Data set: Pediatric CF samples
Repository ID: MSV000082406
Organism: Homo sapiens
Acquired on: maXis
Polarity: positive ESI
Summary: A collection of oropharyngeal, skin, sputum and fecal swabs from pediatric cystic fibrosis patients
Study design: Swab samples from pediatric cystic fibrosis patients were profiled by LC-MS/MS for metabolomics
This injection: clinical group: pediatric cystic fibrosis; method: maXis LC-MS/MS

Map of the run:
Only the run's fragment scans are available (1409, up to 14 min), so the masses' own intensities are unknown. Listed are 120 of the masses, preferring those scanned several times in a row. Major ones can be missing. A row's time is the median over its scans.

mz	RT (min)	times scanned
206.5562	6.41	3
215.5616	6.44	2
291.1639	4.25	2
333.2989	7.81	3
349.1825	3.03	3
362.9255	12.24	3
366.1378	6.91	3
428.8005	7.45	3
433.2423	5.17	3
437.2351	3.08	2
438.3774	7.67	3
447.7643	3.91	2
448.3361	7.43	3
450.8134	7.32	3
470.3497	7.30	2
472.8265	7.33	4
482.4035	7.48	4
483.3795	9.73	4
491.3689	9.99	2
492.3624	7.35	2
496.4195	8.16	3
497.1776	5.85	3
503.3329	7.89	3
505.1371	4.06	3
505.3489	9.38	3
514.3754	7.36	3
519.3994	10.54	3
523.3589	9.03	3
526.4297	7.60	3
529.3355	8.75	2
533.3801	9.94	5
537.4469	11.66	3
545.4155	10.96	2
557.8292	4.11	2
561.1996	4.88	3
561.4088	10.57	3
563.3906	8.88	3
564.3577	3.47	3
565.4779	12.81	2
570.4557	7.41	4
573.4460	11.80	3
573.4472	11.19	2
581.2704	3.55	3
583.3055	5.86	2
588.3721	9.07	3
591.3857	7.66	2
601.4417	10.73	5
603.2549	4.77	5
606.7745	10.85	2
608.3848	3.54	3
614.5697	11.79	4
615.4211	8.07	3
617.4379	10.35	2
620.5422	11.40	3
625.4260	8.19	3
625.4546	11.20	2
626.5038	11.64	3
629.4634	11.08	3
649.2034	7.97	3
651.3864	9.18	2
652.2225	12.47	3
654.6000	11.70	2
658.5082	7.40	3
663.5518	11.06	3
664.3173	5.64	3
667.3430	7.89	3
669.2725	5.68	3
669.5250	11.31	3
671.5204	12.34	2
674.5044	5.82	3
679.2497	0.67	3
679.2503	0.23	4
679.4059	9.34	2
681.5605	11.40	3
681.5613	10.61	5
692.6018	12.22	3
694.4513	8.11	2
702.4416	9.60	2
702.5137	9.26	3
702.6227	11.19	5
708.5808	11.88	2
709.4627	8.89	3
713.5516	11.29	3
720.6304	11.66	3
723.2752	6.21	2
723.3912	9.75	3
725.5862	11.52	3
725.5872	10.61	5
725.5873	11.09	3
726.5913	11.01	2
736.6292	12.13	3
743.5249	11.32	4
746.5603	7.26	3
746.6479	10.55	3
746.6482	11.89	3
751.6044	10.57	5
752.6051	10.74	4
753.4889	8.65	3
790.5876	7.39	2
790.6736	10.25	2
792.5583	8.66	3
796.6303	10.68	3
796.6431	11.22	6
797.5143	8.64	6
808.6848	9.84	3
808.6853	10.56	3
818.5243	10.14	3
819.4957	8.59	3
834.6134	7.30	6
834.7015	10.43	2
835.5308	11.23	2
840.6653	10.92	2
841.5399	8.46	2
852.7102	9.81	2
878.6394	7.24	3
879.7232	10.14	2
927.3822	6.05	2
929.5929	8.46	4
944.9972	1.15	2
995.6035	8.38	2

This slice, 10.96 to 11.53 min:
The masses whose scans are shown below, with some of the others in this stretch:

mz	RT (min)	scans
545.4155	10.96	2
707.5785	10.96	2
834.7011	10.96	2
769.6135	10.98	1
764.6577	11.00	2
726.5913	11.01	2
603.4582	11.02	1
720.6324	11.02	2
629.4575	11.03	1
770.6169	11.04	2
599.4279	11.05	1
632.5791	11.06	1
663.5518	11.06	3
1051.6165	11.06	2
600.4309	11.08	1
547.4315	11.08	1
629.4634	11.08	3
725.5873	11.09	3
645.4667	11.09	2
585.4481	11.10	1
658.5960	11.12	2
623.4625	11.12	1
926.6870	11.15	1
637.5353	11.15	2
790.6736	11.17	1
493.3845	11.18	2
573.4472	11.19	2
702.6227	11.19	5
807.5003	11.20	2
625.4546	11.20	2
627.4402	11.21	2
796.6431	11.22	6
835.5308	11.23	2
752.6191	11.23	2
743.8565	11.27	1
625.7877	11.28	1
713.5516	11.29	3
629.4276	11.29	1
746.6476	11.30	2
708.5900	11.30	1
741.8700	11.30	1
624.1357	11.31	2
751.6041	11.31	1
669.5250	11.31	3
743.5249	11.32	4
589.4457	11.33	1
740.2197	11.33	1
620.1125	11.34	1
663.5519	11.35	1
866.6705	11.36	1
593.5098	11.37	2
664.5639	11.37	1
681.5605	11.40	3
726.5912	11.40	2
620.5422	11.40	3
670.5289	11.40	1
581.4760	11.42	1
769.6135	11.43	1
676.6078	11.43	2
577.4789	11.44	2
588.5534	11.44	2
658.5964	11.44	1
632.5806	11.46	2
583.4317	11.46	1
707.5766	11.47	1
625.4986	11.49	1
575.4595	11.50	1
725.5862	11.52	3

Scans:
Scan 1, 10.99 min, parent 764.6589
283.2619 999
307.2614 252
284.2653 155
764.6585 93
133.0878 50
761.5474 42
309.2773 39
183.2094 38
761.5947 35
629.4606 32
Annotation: Tentative composition C43H90NO9+.
Ranked candidates for C43H86O9 [M+NH4]+:
  CCCCCCCCCCCCCCCC(=O)OCCOCCOCCOCCOCCOCCOCCOCCCCCCCCCCCCC 48%
  none of these 52%
Assigned peaks:
  283.2619 = C18H35O2+
  307.2614 = C20H35O2+
  764.6585 = precursor

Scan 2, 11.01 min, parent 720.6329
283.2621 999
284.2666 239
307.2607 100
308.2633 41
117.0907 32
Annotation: Tentatively CCCCCCCCCCCCCCCC(=O)OCCOCCOCCOCCOCCOCCOCCCCCCCCCCCCC or a related isomer (C41H82O8, [M+NH4]+).
Assigned peaks:
  283.2621 = C18H35O2+
  307.2607 = C20H35O2+

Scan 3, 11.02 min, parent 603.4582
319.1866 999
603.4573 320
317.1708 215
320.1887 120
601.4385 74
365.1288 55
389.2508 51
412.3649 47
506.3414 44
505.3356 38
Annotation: Tentative composition C35H64NaO6+.
Ranked candidates for C35H64O6 [M+Na]+:
  Giganin, CCCCCCCCCCCCCCC(O)C(O)CCC=CCCC(O)CCCCCC(O)CC1=CC(C)OC1=O 10%
  Murisolin, CCCCCCCCCCCCC(O)C1CCC(C(O)CCCCCCCCCCC(O)CC2=CC(C)OC2=O)O1 5%
  CCCCCCCCCCCCCCC(O)C1CC(O)C(CCCCCCCCCC(O)CC2=CC(C)OC2=O)O1 4%
  Corossoline, CCCCCCCCCCCCC(O)C1CCC(C(O)CCCCC(O)CCCCCCCC2=CC(C)OC2=O)O1 4%
  Longifolicin, CCCCCCCCCCCCCCC(O)C1CCC(C(O)CCC(O)CCCCCCCC2=CC(C)OC2=O)O1 3%
  none of these 74%
Assigned peaks:
  317.1708 = C17H26NaO4+
  319.1866 = C17H28NaO4+
  603.4573 = precursor

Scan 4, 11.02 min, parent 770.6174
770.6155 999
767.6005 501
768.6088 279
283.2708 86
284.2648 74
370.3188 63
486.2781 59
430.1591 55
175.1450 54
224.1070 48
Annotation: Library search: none. No formula scored well.

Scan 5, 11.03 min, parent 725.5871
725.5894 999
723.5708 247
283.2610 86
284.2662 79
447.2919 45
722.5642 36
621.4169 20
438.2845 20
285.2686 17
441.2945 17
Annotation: Appears at about the same time as scan 2, and together they fit one molecule, C41H82O8, as [M+NH4]+ there and [M+Na]+ here. That would make the ion C41H82NaO8+.

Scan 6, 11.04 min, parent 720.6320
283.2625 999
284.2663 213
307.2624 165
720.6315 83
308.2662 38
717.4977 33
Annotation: Tentatively CCCCCCCCCCCCCCCC(=O)OCCOCCOCCOCCOCCOCCOCCCCCCCCCCCCC or a related isomer (C41H82O8, [M+NH4]+).
Assigned peaks:
  283.2625 = C18H35O2+
  307.2624 = C20H35O2+
  720.6315 = precursor

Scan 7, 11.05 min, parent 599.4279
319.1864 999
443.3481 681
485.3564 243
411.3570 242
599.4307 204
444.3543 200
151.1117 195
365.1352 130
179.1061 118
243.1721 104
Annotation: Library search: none. No formula scored well. Low-mass fragments fit 151.1117 C10H15O+.

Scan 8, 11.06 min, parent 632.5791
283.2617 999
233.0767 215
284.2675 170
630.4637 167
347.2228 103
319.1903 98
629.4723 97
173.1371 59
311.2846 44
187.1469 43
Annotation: Likely formula C37H74O6 ([M+NH4]+, ion C37H78NO6+). Class: Fatty Acyls. A better scan would help confirm this.
Ranked candidates for C37H74O6 [M+NH4]+:
  CCCCCCCCCCCCCCCC(=O)OCCOCCOCCOCCOCCCCCCCCCCCCC 45%
  none of these 55%
Assigned peaks:
  187.1469 = C14H19+
  283.2617 = C18H35O2+

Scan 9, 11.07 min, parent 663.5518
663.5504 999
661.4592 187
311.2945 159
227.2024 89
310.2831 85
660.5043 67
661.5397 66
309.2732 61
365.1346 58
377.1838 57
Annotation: Tentative composition C41H75O6+. A better scan would help confirm this.

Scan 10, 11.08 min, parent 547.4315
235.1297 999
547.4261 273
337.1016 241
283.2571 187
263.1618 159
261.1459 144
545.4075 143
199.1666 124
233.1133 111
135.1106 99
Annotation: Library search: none. No formula scored well.

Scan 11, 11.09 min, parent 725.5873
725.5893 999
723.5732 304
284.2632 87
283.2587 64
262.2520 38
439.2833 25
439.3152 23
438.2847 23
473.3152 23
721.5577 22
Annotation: Elutes with scan 2, and the two masses fit one molecule, C41H82O8, as [M+NH4]+ there and [M+Na]+ here. The ion is then C41H82NaO8+.

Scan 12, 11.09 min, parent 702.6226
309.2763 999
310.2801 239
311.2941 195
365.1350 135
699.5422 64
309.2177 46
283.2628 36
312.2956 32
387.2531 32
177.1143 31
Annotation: Tentative composition C41H84NO7+.
Assigned peaks:
  309.2763 = C20H37O2+
  311.2941 = C20H39O2+

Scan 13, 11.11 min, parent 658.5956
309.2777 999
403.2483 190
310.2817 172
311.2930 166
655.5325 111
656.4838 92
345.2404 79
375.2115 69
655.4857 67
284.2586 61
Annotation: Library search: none. Tentative formulas, best first: C39H80NO6+, score 0.64. If right, neutral C39H76O6, [M+NH4]+. Under C39H80NO6+: assigned product ions: 311.2930 C20H39O2+, 309.2777 C20H37O2+, 284.2586 C17H34NO2+.

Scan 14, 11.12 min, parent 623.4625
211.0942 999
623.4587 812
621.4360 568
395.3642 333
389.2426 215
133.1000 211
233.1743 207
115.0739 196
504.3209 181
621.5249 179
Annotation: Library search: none. No formula scored well. Low-mass fragments fit 133.1000 C10H13+.

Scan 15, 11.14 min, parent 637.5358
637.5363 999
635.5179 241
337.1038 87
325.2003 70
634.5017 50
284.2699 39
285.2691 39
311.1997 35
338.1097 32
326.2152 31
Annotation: Tentative composition C39H73O6+. A better scan would help confirm this.

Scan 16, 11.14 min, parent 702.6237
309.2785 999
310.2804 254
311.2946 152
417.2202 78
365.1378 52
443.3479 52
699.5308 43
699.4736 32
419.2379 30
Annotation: Tentative composition C41H84NO7+.
Assigned peaks:
  309.2785 = C20H37O2+
  311.2946 = C20H39O2+

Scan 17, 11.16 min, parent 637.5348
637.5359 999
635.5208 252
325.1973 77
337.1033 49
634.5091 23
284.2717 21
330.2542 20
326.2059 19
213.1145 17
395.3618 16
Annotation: Tentative composition C39H73O6+. A better scan would help confirm this.

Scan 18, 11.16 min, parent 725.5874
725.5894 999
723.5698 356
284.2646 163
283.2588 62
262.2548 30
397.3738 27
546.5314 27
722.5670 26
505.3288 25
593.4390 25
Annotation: Appears at about the same time as scan 2, and the two masses fit one molecule, C41H82O8, as [M+NH4]+ there and [M+Na]+ here. That would make the ion C41H82NaO8+.

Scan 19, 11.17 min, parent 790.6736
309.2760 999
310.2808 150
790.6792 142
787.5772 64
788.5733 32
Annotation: Tentative composition C45H92NO9+. A better scan would help confirm this.

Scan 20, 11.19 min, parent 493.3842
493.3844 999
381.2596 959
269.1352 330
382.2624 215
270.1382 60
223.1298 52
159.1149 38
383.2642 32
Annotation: Likely formula C28H54O5 ([M+Na]+, ion C28H54NaO5+).
Ranked candidates for C28H54O5 [M+Na]+:
  2-ethylhexyl 6-[6-(2-ethylhexoxy)-6-oxohexoxy]hexanoate, CCCCC(CC)COC(=O)CCCCCOCCCCCC(=O)OCC(CC)CCCC 21%
  CCCCC(CC)COC(=O)CC(OCC(CC)CCCC)C(=O)OCC(CC)CCCC (in silico) 3%
  none of these 76%
Assigned peaks:
  223.1298 = C11H20NaO3+
  269.1352 = C12H22NaO5+
  381.2596 = C20H38NaO5+
  493.3844 = precursor

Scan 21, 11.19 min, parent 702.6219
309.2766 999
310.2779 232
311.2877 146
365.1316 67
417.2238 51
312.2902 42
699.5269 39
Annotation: Tentative composition C41H84NO7+.
Assigned peaks:
  309.2766 = C20H37O2+

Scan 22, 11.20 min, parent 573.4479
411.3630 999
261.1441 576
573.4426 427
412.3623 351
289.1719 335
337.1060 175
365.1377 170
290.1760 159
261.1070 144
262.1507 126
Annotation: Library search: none. No formula scored well.

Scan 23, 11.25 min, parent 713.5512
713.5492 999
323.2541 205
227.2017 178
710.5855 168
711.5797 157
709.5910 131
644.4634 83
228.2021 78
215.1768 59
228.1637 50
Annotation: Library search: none. No formula scored well.

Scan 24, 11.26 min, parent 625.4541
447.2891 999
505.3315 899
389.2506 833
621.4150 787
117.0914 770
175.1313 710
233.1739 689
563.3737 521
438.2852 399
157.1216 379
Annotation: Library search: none. No formula scored well. Low-mass fragments fit 117.0914 C6H13O2+.

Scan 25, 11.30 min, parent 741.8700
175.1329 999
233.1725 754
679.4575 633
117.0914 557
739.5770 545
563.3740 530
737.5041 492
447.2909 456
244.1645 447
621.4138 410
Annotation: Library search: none. No formula scored well. Low-mass fragments fit 117.0914 C6H13O2+.

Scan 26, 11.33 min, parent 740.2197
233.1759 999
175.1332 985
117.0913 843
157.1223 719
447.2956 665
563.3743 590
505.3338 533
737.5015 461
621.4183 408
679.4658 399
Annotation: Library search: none. No formula scored well. Low-mass fragments fit 157.1223 C9H17O2+, 117.0913 C6H13O2+.

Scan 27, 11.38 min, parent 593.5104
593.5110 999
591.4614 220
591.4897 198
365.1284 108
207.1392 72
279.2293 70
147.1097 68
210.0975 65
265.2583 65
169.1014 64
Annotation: Tentative composition C35H70NaO5+. Another ion of the same compound would help confirm this.

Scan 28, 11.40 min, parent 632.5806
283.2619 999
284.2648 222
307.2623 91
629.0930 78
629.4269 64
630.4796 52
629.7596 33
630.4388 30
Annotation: Likely formula C37H74O6 ([M+NH4]+, ion C37H78NO6+). Class: Fatty Acyls.
Assigned peaks:
  283.2619 = C18H35O2+
  307.2623 = C20H35O2+

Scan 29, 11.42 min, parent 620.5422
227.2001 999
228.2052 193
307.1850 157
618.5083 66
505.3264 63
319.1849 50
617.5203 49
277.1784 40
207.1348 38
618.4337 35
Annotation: Tentatively CCCCCCCCCCCCCOCCOCCOCCOCCOCCOC(=O)CCCCCCCCCCC or a related isomer (C35H70O7, [M+NH4]+).
Assigned peaks:
  227.2001 = C14H27O2+

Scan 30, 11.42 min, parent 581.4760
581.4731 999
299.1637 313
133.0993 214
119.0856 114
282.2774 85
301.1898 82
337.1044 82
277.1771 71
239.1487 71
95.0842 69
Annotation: Tentative composition C33H66NaO6+. Another ion of the same compound would help confirm this.

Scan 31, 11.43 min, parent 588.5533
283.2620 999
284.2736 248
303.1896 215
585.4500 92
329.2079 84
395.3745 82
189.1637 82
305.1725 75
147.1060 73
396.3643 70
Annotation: Likely formula C35H70O5 ([M+NH4]+, ion C35H74NO5+). A better scan would help confirm this.
Ranked candidates for C35H70O5 [M+NH4]+:
  2-[2-(2-tridecoxyethoxy)ethoxy]ethyl hexadecanoate, CCCCCCCCCCCCCCCC(=O)OCCOCCOCCOCCCCCCCCCCCCC 42%
  none of these 58%
Assigned peaks:
  189.1637 = C14H21+
  283.2620 = C18H35O2+

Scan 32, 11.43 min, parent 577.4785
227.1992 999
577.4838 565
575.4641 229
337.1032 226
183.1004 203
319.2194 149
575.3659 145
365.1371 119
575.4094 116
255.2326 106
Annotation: Tentative composition C36H65O5+. A better scan would help confirm this.
Assigned peaks:
  183.1004 = C10H15O3+
  227.1992 = C14H27O2+
  577.4838 = precursor

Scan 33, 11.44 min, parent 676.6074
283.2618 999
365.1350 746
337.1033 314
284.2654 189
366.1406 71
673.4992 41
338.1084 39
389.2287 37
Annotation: [M+NH4]+ of C39H78O7; probably CCCCCCCCCCCCCCCC(=O)OCCOCCOCCOCCOCCOCCCCCCCCCCCCC or a near isomer.

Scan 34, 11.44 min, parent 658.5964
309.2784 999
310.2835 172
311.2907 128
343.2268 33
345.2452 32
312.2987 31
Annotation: Tentative composition C39H80NO6+.
Ranked candidates for C39H76O6 [M+NH4]+:
  CCCCCCCCC=CCCCCCCCC(=O)OCCOCCOCCOCCOCCCCCCCCCCCCC (in silico) 15%
  none of these 85%
Assigned peaks:
  309.2784 = C20H37O2+

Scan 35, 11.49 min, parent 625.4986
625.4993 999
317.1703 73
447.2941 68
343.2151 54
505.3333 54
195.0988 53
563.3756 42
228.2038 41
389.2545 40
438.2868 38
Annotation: Tentative composition C35H70NaO7+. Another ion of the same compound would help confirm this.

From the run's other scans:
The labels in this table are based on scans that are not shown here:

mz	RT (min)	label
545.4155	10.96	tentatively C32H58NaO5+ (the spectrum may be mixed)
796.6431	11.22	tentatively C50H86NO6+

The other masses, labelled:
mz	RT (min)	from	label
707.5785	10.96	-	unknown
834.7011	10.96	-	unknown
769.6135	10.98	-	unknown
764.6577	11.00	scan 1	tentatively C43H90NO9+, in a PEG-type series, so probably a contaminant
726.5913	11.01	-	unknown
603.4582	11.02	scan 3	tentatively C35H64NaO6+
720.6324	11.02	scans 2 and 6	tentatively CCCCCCCCCCCCCCCC(=O)OCCOCCOCCOCCOCCOCCOCCCCCCCCCCCCC or an isomer, C41H82O8 [M+NH4]+, usually a lab contaminant
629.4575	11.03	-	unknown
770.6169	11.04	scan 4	unknown
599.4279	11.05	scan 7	unknown
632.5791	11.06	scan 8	probably C37H74O6 [M+NH4]+, in a PEG-type series, so probably a contaminant
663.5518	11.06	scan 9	tentatively C41H75O6+
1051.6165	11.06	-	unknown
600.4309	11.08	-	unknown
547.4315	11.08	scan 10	unknown
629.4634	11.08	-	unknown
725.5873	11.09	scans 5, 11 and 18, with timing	probably [M+Na]+ of the molecule that gives 720.6324 (C41H82O8), usually a lab contaminant
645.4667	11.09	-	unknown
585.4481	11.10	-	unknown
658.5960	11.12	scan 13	unknown
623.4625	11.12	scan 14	unknown
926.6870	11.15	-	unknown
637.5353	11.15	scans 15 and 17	tentatively C39H73O6+
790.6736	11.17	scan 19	tentatively C45H92NO9+
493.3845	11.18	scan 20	probably C28H54O5 [M+Na]+
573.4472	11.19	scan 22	unknown
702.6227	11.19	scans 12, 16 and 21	tentatively C41H84NO7+
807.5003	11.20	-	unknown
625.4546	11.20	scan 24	unknown
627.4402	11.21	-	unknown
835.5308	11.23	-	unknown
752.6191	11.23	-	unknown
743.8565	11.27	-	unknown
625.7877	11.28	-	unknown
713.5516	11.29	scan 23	unknown
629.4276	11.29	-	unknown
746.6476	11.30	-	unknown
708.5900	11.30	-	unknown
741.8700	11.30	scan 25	unknown
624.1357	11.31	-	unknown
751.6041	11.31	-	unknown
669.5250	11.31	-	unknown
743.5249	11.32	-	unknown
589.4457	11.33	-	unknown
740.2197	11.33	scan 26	unknown
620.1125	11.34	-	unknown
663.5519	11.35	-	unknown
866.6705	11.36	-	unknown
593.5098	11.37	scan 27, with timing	probably [M+Na]+ of the molecule that gives 588.5534 (C35H70O5), in a PEG-type series, so probably a contaminant
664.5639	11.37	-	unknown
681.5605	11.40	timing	probably [M+Na]+ of the molecule that gives 676.6078 (C39H78O7), usually a lab contaminant
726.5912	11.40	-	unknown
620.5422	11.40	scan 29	tentatively CCCCCCCCCCCCCOCCOCCOCCOCCOCCOC(=O)CCCCCCCCCCC or an isomer, C35H70O7 [M+NH4]+, usually a lab contaminant
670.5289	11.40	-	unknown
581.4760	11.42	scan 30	tentatively C33H66NaO6+
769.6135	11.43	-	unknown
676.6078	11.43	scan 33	likely CCCCCCCCCCCCCCCC(=O)OCCOCCOCCOCCOCCOCCCCCCCCCCCCC or an isomer, C39H78O7 [M+NH4]+, usually a lab contaminant
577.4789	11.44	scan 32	tentatively C36H65O5+
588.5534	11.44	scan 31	probably C35H70O5 [M+NH4]+, in a PEG-type series, so probably a contaminant
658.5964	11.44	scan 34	tentatively C39H80NO6+
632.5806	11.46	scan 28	probably C37H74O6 [M+NH4]+, in a PEG-type series, so probably a contaminant
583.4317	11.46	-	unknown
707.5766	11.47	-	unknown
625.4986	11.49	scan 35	tentatively C35H70NaO7+
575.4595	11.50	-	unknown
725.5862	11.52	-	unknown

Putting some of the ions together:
- At 11.02 min, 2 masses probably come from one molecule, tentatively CCCCCCCCCCCCCCCC(=O)OCCOCCOCCOCCOCCOCCOCCCCCCCCCCCCC or an isomer (C41H82O8), usually a lab contaminant: 720.6324 [M+NH4]+ and 725.5873 [M+Na]+.
- At 11.43 min, 2 masses probably come from one molecule, likely CCCCCCCCCCCCCCCC(=O)OCCOCCOCCOCCOCCOCCCCCCCCCCCCC or an isomer (C39H78O7), usually a lab contaminant: 676.6078 [M+NH4]+ and 681.5605 [M+Na]+.
- At 11.44 min, 2 masses probably come from one molecule, C35H70O5, in a PEG-type series, so probably a contaminant: 588.5534 [M+NH4]+ and 593.5098 [M+Na]+.